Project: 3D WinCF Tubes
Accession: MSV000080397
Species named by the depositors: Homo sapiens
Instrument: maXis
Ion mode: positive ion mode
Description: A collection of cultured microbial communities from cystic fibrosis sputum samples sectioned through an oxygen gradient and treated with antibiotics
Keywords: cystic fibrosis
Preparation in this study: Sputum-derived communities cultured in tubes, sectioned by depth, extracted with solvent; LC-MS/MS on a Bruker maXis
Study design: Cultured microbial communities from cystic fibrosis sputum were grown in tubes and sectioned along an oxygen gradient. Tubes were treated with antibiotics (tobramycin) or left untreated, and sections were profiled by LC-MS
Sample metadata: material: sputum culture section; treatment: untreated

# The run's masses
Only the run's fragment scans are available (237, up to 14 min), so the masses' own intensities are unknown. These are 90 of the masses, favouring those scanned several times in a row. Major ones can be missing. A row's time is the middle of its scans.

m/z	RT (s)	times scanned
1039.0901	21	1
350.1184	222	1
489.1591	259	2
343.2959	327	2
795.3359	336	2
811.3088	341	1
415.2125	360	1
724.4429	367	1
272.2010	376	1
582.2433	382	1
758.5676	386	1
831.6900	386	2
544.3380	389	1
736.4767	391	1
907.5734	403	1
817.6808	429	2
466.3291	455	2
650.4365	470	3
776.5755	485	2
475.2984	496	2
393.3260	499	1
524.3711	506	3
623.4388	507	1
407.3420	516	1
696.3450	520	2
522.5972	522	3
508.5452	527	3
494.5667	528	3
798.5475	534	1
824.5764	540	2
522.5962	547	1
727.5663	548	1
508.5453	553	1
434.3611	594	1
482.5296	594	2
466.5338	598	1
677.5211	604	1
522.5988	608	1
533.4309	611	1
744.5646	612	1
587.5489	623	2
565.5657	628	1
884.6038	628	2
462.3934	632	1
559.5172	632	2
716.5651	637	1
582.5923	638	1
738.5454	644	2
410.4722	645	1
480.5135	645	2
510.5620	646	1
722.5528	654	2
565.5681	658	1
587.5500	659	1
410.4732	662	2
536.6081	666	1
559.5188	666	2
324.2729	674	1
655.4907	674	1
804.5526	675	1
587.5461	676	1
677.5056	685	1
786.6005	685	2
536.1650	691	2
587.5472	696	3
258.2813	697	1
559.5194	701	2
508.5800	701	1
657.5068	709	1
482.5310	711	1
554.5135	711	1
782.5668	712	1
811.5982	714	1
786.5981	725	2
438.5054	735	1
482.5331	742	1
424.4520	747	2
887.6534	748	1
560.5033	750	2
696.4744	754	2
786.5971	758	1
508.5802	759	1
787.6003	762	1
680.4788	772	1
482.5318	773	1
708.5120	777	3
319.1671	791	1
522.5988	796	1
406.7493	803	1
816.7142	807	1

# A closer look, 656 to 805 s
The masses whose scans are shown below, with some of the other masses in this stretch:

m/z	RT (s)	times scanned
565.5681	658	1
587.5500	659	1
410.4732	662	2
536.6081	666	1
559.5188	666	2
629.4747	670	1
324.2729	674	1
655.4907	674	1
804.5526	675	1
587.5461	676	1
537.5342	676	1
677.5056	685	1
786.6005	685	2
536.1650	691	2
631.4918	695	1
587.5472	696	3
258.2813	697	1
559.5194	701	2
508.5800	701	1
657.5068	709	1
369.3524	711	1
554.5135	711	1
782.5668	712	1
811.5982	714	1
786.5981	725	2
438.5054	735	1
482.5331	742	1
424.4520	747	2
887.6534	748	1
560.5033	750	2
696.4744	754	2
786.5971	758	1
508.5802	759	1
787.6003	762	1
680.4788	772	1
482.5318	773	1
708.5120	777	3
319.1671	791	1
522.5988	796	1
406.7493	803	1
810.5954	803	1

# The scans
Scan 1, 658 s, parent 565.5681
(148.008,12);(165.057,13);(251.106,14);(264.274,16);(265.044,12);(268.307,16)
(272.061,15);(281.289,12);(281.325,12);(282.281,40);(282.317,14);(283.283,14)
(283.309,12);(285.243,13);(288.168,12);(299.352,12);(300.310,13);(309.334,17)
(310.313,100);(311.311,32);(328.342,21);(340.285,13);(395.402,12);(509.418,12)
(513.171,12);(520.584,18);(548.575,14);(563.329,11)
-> The ion is C36H73N2O2+. A better scan would help confirm this.

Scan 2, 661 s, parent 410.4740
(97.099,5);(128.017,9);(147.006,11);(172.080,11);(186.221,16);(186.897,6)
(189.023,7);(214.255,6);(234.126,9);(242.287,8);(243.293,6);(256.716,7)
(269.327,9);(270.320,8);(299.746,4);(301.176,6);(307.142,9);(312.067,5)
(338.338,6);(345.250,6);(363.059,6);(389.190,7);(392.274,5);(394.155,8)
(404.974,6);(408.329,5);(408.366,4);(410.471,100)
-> Tentative composition C28H60N+. A better scan would help confirm this.

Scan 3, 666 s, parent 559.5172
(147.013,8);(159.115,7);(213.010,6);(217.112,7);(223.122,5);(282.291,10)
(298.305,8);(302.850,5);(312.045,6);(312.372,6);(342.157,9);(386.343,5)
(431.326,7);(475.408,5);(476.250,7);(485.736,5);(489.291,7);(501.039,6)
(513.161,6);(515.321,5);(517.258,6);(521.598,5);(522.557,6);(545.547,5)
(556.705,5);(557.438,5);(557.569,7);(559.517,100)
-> Tentative composition C34H68N2NaO2+. Another ion of the same compound would help confirm this.

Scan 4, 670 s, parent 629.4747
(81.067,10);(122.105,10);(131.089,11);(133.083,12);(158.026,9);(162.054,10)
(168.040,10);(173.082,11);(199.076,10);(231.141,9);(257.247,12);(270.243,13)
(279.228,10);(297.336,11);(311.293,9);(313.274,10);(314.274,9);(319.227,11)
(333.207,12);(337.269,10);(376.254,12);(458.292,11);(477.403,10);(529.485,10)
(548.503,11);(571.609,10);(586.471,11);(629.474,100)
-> Tentative composition C37H66NaO6+. Another ion of the same compound would help confirm this.

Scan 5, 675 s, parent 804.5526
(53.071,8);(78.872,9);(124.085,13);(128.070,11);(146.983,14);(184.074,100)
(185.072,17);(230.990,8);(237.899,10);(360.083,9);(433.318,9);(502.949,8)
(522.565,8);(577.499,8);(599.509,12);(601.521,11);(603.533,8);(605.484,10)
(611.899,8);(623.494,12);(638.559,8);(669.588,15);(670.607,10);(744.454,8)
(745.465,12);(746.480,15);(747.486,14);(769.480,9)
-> Ion C46H79NO8P+, likely [M+H-H2O]+ of C46H80NO9P; structure open. Confidence 0.74.
Annotated peaks:
- 603.533: C39H71O4+
- 601.521: C39H69O4+
- 146.983: C4H4O4P+
- 128.070: C6H10NO2+

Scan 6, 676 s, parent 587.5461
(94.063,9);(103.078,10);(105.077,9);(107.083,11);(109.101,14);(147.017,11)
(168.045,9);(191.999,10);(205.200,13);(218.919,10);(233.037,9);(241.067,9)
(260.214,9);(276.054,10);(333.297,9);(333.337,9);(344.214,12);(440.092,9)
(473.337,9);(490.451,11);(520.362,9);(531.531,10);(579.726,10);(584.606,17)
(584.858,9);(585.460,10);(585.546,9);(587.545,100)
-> The ion is C36H72N2NaO2+. Another ion of the same compound would help confirm this.

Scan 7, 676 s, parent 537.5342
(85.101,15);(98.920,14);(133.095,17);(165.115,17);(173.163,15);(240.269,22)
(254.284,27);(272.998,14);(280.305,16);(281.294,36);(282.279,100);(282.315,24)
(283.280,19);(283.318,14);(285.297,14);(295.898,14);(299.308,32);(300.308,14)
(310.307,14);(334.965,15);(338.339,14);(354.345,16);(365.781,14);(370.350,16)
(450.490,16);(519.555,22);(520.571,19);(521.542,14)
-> Tentative composition C34H69N2O2+. A better scan would help confirm this.

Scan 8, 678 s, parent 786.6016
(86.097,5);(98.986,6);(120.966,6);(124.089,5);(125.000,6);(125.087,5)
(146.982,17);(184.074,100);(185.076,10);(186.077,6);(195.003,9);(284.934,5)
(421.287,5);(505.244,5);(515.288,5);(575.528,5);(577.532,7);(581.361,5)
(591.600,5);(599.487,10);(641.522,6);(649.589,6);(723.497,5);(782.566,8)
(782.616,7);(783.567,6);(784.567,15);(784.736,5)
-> The ion is C44H85NO8P+. Confidence 0.98. Class: Glycerophospholipids.
Annotated peaks:
- 649.589: C38H82O5P+
- 641.522: C38H74O5P+
- 125.000: C2H6O4P+
- 86.097: C5H12N+

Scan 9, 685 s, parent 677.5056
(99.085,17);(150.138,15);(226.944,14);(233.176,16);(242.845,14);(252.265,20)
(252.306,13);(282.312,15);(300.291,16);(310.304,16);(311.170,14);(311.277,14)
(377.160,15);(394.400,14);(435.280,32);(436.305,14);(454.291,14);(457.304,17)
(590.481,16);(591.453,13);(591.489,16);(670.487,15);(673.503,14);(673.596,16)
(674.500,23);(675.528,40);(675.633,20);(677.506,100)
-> Tentative composition C37H70N2NaO7+. Another ion of the same compound would help confirm this. Confidence 0.75.
Annotated peaks:
- 677.506: C37H70N2NaO7+ (precursor)
- 590.481: C36H64NO5+
- 435.280: C22H40N2NaO5+
- 394.400: C26H52NO+
- 300.291: C18H38NO2+

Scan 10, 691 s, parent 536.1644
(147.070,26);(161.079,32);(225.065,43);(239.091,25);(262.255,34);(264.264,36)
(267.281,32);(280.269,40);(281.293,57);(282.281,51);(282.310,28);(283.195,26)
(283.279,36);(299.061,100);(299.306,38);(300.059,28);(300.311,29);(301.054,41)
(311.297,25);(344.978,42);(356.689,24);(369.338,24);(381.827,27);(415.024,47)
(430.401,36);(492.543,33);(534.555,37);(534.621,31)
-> Reads as siloxane background ion. A better scan would help confirm this. Confidence 0.93.

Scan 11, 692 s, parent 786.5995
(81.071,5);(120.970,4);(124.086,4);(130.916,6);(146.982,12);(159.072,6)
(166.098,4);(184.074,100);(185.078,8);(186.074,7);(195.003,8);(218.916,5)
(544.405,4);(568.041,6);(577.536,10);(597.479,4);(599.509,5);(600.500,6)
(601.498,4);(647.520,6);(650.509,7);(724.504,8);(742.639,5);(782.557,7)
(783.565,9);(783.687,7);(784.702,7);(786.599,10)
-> Tentative composition C44H85NO8P+. Confidence 0.80. Class: Glycerophospholipids.
Annotated peaks:
- 786.599: C44H85NO8P+ (precursor)
- 597.479: C32H70O7P+
- 577.536: C41H69O+
- 195.003: C5H8O6P+
- 186.074: C8H12NO4+
- 81.071: C6H9+

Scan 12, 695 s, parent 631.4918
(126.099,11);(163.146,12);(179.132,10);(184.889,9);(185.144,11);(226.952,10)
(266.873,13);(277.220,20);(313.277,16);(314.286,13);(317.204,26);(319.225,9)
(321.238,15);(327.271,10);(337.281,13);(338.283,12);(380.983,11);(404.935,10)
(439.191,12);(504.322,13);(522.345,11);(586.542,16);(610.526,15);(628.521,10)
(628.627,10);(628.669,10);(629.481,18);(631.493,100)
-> Tentative composition C39H67O6+. A better scan would help confirm this. Some main peaks are unassigned, so the spectrum may be mixed.

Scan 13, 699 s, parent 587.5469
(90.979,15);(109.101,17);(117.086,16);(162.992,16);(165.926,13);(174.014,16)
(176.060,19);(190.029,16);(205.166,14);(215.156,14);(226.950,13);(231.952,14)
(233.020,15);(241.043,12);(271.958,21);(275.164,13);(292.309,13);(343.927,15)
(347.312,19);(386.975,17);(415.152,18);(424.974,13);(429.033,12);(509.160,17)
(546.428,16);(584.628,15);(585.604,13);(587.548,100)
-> Tentative composition C36H72N2NaO2+. Another ion of the same compound would help confirm this. Some main peaks are unassigned, so the spectrum may be mixed.

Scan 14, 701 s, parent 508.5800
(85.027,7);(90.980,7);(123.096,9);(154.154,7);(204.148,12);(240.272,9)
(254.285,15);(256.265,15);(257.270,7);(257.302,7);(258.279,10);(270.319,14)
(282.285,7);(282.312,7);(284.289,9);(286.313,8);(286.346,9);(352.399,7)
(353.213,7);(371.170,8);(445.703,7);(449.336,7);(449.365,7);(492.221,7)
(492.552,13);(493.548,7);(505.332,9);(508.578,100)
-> Tentative composition C35H74N+. A better scan would help confirm this.

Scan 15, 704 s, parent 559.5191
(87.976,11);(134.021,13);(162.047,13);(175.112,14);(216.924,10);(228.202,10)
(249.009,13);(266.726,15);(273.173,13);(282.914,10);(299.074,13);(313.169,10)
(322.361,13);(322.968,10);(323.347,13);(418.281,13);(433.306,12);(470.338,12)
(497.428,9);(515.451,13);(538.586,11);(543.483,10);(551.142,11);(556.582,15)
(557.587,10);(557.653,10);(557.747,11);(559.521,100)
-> Tentative composition C34H68N2NaO2+. Another ion of the same compound would help confirm this.

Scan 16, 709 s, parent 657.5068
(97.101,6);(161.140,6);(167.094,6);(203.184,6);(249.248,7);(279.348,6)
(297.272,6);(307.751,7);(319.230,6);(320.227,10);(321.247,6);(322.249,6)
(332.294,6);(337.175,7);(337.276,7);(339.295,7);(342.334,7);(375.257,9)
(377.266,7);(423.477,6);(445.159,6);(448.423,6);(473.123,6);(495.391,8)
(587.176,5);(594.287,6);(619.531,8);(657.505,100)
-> Tentative composition C39H70NaO6+. Another ion of the same compound would help confirm this.

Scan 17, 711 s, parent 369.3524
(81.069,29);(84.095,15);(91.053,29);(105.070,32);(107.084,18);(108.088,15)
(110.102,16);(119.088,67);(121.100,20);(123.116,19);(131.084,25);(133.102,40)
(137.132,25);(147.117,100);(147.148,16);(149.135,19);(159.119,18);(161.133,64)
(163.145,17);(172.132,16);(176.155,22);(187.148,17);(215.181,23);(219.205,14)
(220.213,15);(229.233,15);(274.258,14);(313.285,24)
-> Tentative composition C27H45+. Confidence 0.88.
Annotated peaks:
- 313.285: C23H37+ (C4H8 lost)
- 187.148: C14H19+
- 161.133: C12H17+
- 147.117: C11H15+
- 137.132: C10H17+
- 133.102: C10H13+
- 131.084: C10H11+
- 123.116: C9H15+
- 121.100: C9H13+
- 107.084: C8H11+
- 105.070: C8H9+
- 91.053: C7H7+
- 81.069: C6H9+

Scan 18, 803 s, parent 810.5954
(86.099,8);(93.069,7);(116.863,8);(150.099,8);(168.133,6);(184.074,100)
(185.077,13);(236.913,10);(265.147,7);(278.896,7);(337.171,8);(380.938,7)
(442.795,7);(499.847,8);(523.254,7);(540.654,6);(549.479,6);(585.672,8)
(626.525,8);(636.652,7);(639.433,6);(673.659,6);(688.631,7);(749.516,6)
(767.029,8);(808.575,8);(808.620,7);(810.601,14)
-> Level 3: PC 38:4 | C46H84NO8P | [M+H]+.
Annotated peaks:
- 810.601: C46H85NO8P+ (precursor)
- 639.433: C36H64O7P+
- 93.069: C7H9+

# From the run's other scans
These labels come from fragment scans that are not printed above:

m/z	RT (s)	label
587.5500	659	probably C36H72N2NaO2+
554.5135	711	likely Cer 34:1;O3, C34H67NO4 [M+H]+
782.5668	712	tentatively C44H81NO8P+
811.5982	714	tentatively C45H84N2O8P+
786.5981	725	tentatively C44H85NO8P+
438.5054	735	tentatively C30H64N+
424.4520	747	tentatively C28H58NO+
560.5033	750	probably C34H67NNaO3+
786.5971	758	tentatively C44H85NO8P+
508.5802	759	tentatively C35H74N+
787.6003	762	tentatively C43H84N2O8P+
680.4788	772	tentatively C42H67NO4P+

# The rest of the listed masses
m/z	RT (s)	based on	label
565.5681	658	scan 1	probably C36H73N2O2+
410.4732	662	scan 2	tentatively C28H60N+
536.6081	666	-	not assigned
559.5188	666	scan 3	tentatively C34H68N2NaO2+
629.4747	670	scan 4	tentatively C37H66NaO6+
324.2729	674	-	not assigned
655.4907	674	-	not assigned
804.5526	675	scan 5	probably C46H80NO9P [M+H-H2O]+
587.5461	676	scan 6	probably C36H72N2NaO2+
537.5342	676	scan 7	tentatively C34H69N2O2+
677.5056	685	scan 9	tentatively C37H70N2NaO7+
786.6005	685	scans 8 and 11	C44H85NO8P+
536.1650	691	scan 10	probably a siloxane background ion
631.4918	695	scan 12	tentatively C39H67O6+ (the spectrum may be mixed)
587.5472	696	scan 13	tentatively C36H72N2NaO2+ (the spectrum may be mixed)
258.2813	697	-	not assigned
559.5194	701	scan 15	tentatively C34H68N2NaO2+
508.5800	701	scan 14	tentatively C35H74N+
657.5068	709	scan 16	tentatively C39H70NaO6+
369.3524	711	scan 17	tentatively C27H45+
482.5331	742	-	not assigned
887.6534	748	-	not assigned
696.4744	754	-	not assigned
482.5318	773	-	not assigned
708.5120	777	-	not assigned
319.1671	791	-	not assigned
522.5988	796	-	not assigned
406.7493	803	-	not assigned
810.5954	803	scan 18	PC 38:4, C46H84NO8P [M+H]+